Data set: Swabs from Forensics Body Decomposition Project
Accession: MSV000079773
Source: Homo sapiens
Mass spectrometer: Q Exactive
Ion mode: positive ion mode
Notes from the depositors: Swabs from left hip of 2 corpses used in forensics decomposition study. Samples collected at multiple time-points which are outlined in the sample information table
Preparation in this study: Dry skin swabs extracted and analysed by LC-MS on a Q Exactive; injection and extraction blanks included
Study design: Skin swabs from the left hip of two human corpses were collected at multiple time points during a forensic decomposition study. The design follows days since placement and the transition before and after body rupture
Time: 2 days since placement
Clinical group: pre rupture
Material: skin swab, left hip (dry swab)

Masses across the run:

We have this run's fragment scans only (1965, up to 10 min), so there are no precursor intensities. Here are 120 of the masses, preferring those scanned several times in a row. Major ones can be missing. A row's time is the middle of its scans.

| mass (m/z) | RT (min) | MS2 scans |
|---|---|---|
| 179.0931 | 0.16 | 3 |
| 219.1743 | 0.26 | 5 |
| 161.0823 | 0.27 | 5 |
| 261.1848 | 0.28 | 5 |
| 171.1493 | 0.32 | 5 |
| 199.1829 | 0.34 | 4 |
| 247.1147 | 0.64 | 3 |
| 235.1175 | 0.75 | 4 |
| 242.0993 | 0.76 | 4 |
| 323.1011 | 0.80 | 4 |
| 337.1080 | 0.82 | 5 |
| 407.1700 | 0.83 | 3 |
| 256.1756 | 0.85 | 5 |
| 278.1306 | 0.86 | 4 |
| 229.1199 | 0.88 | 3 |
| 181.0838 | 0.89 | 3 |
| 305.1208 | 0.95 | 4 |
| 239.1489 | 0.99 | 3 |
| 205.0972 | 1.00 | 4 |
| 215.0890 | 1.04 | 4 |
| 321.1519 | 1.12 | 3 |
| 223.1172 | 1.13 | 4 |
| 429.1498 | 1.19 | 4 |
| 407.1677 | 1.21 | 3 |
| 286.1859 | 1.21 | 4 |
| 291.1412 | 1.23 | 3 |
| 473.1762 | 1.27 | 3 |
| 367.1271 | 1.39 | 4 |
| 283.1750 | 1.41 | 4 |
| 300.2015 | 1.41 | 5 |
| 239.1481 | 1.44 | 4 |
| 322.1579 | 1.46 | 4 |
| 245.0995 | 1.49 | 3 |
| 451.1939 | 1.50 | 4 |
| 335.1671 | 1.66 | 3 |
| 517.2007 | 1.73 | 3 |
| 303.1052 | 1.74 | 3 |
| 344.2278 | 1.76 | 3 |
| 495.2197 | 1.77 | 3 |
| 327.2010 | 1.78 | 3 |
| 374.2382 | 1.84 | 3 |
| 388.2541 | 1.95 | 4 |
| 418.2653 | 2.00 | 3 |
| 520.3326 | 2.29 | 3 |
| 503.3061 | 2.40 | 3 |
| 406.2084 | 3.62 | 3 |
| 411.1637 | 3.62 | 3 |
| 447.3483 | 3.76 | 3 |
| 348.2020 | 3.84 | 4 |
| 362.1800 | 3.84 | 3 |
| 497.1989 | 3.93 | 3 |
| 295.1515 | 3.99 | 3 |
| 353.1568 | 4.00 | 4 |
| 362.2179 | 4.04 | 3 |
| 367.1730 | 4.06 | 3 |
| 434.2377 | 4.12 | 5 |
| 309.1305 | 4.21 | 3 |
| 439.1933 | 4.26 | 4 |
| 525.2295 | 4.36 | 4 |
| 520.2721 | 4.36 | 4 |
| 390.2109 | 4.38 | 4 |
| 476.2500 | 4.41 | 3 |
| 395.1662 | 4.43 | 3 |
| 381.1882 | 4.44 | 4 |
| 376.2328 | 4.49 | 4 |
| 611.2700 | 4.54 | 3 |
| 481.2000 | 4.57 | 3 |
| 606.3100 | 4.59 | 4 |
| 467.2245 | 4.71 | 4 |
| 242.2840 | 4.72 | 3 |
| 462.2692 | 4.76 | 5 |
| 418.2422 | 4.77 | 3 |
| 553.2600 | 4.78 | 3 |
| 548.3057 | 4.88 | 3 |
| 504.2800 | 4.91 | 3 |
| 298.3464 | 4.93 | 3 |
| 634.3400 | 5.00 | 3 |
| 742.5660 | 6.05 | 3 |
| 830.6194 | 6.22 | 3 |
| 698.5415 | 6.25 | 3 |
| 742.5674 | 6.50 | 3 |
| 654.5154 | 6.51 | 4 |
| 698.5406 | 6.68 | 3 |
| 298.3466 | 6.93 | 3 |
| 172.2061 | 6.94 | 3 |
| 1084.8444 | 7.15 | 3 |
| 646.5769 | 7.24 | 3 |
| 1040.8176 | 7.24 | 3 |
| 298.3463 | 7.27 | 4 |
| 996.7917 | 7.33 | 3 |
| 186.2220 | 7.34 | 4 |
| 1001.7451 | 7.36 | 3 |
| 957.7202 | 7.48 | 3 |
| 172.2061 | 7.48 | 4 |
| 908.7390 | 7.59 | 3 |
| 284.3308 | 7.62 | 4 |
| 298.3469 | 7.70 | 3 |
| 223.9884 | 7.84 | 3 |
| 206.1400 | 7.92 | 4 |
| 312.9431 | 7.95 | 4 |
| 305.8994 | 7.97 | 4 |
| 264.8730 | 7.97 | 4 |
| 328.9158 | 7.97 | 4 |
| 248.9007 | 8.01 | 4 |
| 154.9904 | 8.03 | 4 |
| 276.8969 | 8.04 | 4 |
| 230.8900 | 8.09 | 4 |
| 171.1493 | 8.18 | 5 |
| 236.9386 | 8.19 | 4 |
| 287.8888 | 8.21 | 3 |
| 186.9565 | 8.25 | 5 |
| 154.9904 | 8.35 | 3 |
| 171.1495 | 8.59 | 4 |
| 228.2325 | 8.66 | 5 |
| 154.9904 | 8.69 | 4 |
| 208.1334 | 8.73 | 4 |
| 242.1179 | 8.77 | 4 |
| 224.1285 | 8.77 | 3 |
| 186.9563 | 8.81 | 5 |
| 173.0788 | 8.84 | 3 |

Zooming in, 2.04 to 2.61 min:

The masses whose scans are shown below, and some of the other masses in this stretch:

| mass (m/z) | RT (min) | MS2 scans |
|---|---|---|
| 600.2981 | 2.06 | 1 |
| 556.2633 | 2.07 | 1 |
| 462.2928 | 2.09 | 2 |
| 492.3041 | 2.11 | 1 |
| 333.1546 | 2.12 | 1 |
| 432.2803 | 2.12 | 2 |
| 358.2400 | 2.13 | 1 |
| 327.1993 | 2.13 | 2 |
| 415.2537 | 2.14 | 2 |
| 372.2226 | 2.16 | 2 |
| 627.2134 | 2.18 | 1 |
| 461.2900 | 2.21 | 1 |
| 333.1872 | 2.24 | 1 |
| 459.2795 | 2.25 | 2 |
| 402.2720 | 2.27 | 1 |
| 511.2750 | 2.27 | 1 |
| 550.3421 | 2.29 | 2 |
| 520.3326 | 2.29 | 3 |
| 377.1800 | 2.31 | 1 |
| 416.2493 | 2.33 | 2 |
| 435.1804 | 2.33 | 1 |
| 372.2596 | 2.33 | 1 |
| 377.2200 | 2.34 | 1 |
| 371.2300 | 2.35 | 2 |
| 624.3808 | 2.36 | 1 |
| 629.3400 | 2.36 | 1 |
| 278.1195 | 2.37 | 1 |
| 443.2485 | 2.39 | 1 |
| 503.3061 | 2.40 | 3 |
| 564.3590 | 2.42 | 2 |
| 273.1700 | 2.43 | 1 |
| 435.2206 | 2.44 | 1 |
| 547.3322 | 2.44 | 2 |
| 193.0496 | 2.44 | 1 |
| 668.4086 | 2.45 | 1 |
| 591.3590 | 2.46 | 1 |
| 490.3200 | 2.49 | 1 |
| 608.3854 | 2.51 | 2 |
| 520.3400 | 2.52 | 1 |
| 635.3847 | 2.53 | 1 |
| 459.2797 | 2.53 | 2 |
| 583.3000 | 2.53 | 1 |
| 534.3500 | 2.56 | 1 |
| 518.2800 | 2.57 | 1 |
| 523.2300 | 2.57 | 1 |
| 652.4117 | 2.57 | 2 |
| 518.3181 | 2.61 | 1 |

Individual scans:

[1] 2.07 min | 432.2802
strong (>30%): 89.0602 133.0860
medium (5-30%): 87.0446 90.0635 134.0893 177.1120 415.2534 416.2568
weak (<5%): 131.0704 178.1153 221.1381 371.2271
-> [M+NH4]+ of C18H38O10, probably Nonaethylene glycol, OCCOCCOCCOCCOCCOCCOCCOCCOCCO. (p = 0.88).
Chance of each structure for C18H38O10 [M+NH4]+:
- Nonaethylene glycol, OCCOCCOCCOCCOCCOCCOCCOCCOCCO (0.88)
- none of these (0.12)
Assigned peaks:
- m/z 415.2534 C18H39O10+
- m/z 221.1381 C10H21O5+
- m/z 89.0602 C4H9O2+
- m/z 87.0446 C4H7O2+

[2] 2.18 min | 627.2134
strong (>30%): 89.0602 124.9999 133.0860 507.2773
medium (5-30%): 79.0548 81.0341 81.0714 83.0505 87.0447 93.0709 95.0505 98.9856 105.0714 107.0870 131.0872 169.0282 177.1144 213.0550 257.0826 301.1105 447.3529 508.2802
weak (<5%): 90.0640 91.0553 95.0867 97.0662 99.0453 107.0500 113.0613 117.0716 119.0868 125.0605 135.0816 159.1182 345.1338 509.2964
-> Small ions: 93.0709 C7H9+, 89.0602 C4H9O2+, 87.0447 C4H7O2+, 81.0341 C5H5O+, 79.0548 C6H7+. Commonly read as 89.0602 (polyethylene glycol unit), though other structures fit.

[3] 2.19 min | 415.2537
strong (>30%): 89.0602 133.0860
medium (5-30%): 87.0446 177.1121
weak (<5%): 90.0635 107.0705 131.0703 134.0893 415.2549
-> Comes out with scan 1, and together they fit one molecule, C18H38O10, as [M+NH4]+ there and [M+H]+ here. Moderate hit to Nonaethylene glycol, C(COCCO)OCCOCCOCCOCCOCCOCCOCCO; C18H38O10 as [M+H]+. The formula is firmer than the structure.
Assigned peaks:
- m/z 415.2549 C18H39O10+ (precursor)
- m/z 131.0703 C6H11O3+
- m/z 107.0705 C4H11O3+
- m/z 89.0602 C4H9O2+
- m/z 87.0446 C4H7O2+

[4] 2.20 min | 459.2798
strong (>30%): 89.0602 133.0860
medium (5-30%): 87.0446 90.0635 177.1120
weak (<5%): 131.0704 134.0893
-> Level 3: C20H42O11 | [M+H]+ | decaethylene glycol or isomer | OCCOCCOCCOCCOCCOCCOCCOCCOCCOCCO.
Assigned peaks:
- m/z 131.0704 C6H11O3+
- m/z 89.0602 C4H9O2+
- m/z 87.0446 C4H7O2+

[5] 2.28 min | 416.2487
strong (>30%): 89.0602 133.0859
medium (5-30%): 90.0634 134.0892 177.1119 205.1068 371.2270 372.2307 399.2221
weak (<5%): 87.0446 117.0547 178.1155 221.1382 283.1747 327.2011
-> C17H38NO10+; most likely C17H34O10 as [M+NH4]+. No structure assigned. (p = 0.93).
Chance of each structure for C17H34O10 [M+NH4]+:
- O=COCCOCCOCCOCCOCCOCCOCCOCCO (in silico) (0.20)
- none of these (0.80)
Assigned peaks:
- m/z 399.2221 C17H35O10+
- m/z 371.2270 C16H35O9+
- m/z 205.1068 C9H17O5+
- m/z 89.0602 C4H9O2+

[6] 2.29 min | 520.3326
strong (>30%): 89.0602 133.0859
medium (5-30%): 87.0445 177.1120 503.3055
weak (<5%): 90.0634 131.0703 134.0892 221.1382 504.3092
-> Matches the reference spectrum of undecaethylene glycol. Formula C22H46O12, ion [M+NH4]+, structure OCCOCCOCCOCCOCCOCCOCCOCCOCCOCCOCCO. A positional isomer or stereoisomer could give the same spectrum.
Assigned peaks:
- m/z 503.3055 C22H47O12+
- m/z 221.1382 C10H21O5+
- m/z 131.0703 C6H11O3+
- m/z 89.0602 C4H9O2+
- m/z 87.0445 C4H7O2+

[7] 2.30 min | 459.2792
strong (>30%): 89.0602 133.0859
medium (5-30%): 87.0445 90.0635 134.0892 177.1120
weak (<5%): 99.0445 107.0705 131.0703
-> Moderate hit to decaethylene glycol, OCCOCCOCCOCCOCCOCCOCCOCCOCCOCCO; C20H42O11 as [M+H]+. The formula is firmer than the structure.
Assigned peaks:
- m/z 131.0703 C6H11O3+
- m/z 107.0705 C4H11O3+
- m/z 89.0602 C4H9O2+
- m/z 87.0445 C4H7O2+

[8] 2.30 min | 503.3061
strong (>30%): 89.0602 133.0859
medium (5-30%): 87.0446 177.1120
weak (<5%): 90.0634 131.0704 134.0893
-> Neutral formula C22H46O12 ([M+H]+); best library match undecaethylene glycol, SMILES OCCOCCOCCOCCOCCOCCOCCOCCOCCOCCOCCO. Isomers are not excluded.
Assigned peaks:
- m/z 131.0704 C6H11O3+
- m/z 89.0602 C4H9O2+
- m/z 87.0446 C4H7O2+

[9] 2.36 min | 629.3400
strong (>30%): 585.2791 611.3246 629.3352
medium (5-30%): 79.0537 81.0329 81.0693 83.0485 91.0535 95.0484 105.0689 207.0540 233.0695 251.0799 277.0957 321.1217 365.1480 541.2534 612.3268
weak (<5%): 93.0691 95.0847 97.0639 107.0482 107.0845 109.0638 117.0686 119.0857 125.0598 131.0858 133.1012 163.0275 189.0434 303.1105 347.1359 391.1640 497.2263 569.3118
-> Small ions: 81.0693 C6H9+, 79.0537 C6H7+.

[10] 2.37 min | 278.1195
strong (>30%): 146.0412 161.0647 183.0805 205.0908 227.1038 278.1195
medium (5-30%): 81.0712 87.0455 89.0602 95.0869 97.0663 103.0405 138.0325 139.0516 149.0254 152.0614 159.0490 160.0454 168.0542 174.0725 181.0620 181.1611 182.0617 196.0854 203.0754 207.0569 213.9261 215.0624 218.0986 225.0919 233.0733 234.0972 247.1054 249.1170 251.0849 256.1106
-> Neutral losses: C2H4O2 to 218.0986. Small ions: 89.0602 C4H9O2+. Commonly read as 89.0602 (polyethylene glycol unit), though other structures fit.

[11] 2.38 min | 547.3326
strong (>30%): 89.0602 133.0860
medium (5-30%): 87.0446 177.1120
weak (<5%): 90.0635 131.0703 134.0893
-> [M+H]+ of C24H50O13, probably dodecaethylene glycol, OCCOCCOCCOCCOCCOCCOCCOCCOCCOCCOCCOCCO. (p = 0.84).
Chance of each structure for C24H50O13 [M+H]+:
- dodecaethylene glycol, OCCOCCOCCOCCOCCOCCOCCOCCOCCOCCOCCOCCO (0.84)
- none of these (0.16)
Assigned peaks:
- m/z 89.0602 C4H9O2+
- m/z 87.0446 C4H7O2+

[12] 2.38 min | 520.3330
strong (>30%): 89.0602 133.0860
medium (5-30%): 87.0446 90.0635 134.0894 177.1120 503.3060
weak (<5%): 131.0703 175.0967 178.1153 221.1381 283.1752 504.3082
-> [M+NH4]+ of undecaethylene glycol (C22H46O12); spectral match. OCCOCCOCCOCCOCCOCCOCCOCCOCCOCCOCCO.
Assigned peaks:
- m/z 503.3060 C22H47O12+
- m/z 221.1381 C10H21O5+
- m/z 175.0967 C8H15O4+
- m/z 131.0703 C6H11O3+
- m/z 89.0602 C4H9O2+
- m/z 87.0446 C4H7O2+

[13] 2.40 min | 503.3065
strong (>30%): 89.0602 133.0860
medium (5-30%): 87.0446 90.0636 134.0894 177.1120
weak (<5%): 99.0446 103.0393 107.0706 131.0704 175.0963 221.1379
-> [M+H]+ of undecaethylene glycol (C22H46O12); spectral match. OCCOCCOCCOCCOCCOCCOCCOCCOCCOCCOCCO.
Assigned peaks:
- m/z 221.1379 C10H21O5+
- m/z 175.0963 C8H15O4+
- m/z 131.0704 C6H11O3+
- m/z 107.0706 C4H11O3+
- m/z 89.0602 C4H9O2+
- m/z 87.0446 C4H7O2+

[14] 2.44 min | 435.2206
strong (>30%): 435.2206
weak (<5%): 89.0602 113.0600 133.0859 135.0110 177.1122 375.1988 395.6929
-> C18H36NaO10+; most likely C18H36O10 as [M+Na]+. No structure assigned. This ion alone may not settle the call. (p = 0.93).
Assigned peaks:
- m/z 435.2206 C18H36NaO10+ (precursor)
- m/z 375.1988 C16H32NaO8+
- m/z 113.0600 C6H9O2+
- m/z 89.0602 C4H9O2+

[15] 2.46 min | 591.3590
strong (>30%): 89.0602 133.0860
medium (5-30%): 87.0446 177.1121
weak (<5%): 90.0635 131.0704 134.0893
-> Level 2: HO-PEG13-OH | C26H54O14 | [M+H]+ | OCCOCCOCCOCCOCCOCCOCCOCCOCCOCCOCCOCCOCCO.
Assigned peaks:
- m/z 131.0704 C6H11O3+
- m/z 89.0602 C4H9O2+
- m/z 87.0446 C4H7O2+

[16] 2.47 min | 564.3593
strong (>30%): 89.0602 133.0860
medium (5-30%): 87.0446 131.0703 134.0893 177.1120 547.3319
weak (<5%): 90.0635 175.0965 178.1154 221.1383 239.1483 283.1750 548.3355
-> Appears at about the same time as scan 11, and the two masses fit one molecule, C24H50O13, as [M+H]+ there and [M+NH4]+ here. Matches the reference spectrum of dodecaethylene glycol. Formula C24H50O13, ion [M+NH4]+, structure OCCOCCOCCOCCOCCOCCOCCOCCOCCOCCOCCOCCO.
Assigned peaks:
- m/z 547.3319 C24H51O13+
- m/z 221.1383 C10H21O5+
- m/z 175.0965 C8H15O4+
- m/z 131.0703 C6H11O3+
- m/z 89.0602 C4H9O2+
- m/z 87.0446 C4H7O2+

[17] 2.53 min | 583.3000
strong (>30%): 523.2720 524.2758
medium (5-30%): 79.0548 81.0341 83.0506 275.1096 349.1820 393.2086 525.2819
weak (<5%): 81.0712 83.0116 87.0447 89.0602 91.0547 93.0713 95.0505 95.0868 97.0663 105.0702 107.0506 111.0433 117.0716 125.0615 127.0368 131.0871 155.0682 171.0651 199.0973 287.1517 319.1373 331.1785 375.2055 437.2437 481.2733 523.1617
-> Small ions: 81.0341 C5H5O+, 79.0548 C6H7+.

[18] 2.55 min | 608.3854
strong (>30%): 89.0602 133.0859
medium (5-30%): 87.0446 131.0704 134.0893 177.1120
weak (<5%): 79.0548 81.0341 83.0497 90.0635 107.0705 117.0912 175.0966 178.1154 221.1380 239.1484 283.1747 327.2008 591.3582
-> Comes out with scan 15, and together they fit one molecule, C26H54O14, as [M+H]+ there and [M+NH4]+ here. Formula C26H54O14, ion [M+NH4]+. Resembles HO-PEG13-OH (C(COCCOCCOCCOCCOCCOCCOCCOCCOCCO)OCCOCCOCCO) but not peak for peak; possibly an isomer.
Assigned peaks:
- m/z 221.1380 C10H21O5+
- m/z 117.0912 C6H13O2+
- m/z 89.0602 C4H9O2+
- m/z 87.0446 C4H7O2+

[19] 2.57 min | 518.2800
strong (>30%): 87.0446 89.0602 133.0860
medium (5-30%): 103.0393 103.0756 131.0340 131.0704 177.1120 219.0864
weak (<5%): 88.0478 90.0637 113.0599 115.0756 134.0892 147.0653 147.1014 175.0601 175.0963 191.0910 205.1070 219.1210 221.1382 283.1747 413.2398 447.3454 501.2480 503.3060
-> C21H44NO13+; most likely C21H40O13 as [M+NH4]+. No structure assigned. (p = 0.94).
Assigned peaks:
- m/z 219.0864 C9H15O6+
- m/z 131.0704 C6H11O3+
- m/z 131.0340 C5H7O4+
- m/z 103.0756 C5H11O2+
- m/z 103.0393 C4H7O3+
- m/z 89.0602 C4H9O2+
- m/z 87.0446 C4H7O2+

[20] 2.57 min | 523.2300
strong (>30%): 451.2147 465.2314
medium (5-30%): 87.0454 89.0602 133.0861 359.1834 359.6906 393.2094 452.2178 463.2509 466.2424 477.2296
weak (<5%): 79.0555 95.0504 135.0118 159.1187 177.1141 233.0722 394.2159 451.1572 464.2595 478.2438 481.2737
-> Tentative composition C28H36NaO8+.

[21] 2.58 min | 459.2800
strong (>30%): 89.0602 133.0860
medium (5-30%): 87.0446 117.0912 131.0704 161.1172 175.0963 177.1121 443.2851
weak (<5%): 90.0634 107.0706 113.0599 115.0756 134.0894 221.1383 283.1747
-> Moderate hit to decaethylene glycol, OCCOCCOCCOCCOCCOCCOCCOCCOCCOCCO; C20H42O11 as [M+H]+. The formula is firmer than the structure.
Assigned peaks:
- m/z 283.1747 C12H27O7+
- m/z 221.1383 C10H21O5+
- m/z 175.0963 C8H15O4+
- m/z 161.1172 C8H17O3+
- m/z 131.0704 C6H11O3+
- m/z 117.0912 C6H13O2+
- m/z 107.0706 C4H11O3+
- m/z 89.0602 C4H9O2+
- m/z 87.0446 C4H7O2+

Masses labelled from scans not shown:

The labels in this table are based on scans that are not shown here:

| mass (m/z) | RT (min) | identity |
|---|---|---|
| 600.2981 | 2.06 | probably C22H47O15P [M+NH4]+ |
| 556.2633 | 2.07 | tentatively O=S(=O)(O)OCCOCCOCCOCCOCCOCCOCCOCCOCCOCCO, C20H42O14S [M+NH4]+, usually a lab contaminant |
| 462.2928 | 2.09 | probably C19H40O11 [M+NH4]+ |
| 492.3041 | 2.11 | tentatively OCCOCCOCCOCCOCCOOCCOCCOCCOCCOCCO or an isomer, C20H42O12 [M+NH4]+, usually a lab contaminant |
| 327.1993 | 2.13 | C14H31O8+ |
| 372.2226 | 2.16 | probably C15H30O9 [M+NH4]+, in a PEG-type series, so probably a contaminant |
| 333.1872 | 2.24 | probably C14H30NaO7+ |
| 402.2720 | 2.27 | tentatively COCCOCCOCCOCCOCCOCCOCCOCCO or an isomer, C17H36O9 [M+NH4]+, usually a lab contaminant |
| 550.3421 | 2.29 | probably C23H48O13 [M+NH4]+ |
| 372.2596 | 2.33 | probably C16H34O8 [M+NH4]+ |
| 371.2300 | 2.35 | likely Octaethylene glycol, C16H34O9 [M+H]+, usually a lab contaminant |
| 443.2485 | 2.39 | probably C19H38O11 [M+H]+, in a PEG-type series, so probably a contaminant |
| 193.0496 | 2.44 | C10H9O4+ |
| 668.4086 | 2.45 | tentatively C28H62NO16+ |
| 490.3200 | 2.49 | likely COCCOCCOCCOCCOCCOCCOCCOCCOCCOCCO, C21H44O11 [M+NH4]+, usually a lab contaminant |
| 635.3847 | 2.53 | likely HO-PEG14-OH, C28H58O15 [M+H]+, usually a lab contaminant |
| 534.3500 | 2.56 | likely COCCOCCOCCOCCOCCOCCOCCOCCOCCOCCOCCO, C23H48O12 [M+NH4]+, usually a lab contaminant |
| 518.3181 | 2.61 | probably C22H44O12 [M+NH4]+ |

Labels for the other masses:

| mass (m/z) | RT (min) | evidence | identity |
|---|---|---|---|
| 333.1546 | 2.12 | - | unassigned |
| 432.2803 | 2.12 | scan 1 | likely Nonaethylene glycol, C18H38O10 [M+NH4]+, usually a lab contaminant |
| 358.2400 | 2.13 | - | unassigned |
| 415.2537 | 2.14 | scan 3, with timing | probably [M+H]+ of the molecule that gives 432.2803 (likely Nonaethylene glycol), usually a lab contaminant |
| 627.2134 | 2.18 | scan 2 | unassigned |
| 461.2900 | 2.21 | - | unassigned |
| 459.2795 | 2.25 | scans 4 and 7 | tentatively decaethylene glycol or an isomer, C20H42O11 [M+H]+, usually a lab contaminant |
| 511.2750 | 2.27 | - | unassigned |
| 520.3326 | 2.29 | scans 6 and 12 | putatively undecaethylene glycol, C22H46O12 [M+NH4]+, usually a lab contaminant |
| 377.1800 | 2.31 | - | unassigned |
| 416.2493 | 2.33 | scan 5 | probably C17H34O10 [M+NH4]+, in a PEG-type series, so probably a contaminant |
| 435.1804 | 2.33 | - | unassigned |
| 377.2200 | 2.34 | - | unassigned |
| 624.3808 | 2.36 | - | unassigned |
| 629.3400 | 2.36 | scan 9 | unassigned |
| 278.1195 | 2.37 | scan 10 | unassigned |
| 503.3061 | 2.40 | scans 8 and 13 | putatively undecaethylene glycol, C22H46O12 [M+H]+, usually a lab contaminant |
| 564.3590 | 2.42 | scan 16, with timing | probably [M+NH4]+ of the molecule that gives 547.3322 (likely dodecaethylene glycol), usually a lab contaminant |
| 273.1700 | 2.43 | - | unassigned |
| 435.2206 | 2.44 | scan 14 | probably C18H36O10 [M+Na]+ |
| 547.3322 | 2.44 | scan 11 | likely dodecaethylene glycol, C24H50O13 [M+H]+, usually a lab contaminant |
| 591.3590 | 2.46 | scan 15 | putatively HO-PEG13-OH, C26H54O14 [M+H]+, usually a lab contaminant |
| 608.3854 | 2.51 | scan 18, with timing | probably [M+NH4]+ of the molecule that gives 591.3590 (putatively HO-PEG13-OH), usually a lab contaminant |
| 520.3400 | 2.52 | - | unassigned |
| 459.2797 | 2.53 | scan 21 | tentatively decaethylene glycol or an isomer, C20H42O11 [M+H]+, usually a lab contaminant |
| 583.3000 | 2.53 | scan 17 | unassigned |
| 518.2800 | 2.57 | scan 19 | probably C21H40O13 [M+NH4]+ |
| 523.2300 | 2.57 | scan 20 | tentatively C28H36NaO8+ |
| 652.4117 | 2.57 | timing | probably [M+NH4]+ of the molecule that gives 635.3847 (likely HO-PEG14-OH), usually a lab contaminant |

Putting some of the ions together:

- At 2.12 min, 2 masses probably come from one molecule, likely Nonaethylene glycol (C18H38O10), usually a lab contaminant: 432.2803 [M+NH4]+ and 415.2537 [M+H]+.
- At 2.44 min, 2 masses probably come from one molecule, likely dodecaethylene glycol (C24H50O13), usually a lab contaminant: 547.3322 [M+H]+ and 564.3590 [M+NH4]+.
- At 2.46 min, 2 masses probably come from one molecule, putatively HO-PEG13-OH (C26H54O14), usually a lab contaminant: 591.3590 [M+H]+ and 608.3854 [M+NH4]+.
- At 2.53 min, 2 masses probably come from one molecule, likely HO-PEG14-OH (C28H58O15), usually a lab contaminant: 635.3847 [M+H]+ and 652.4117 [M+NH4]+.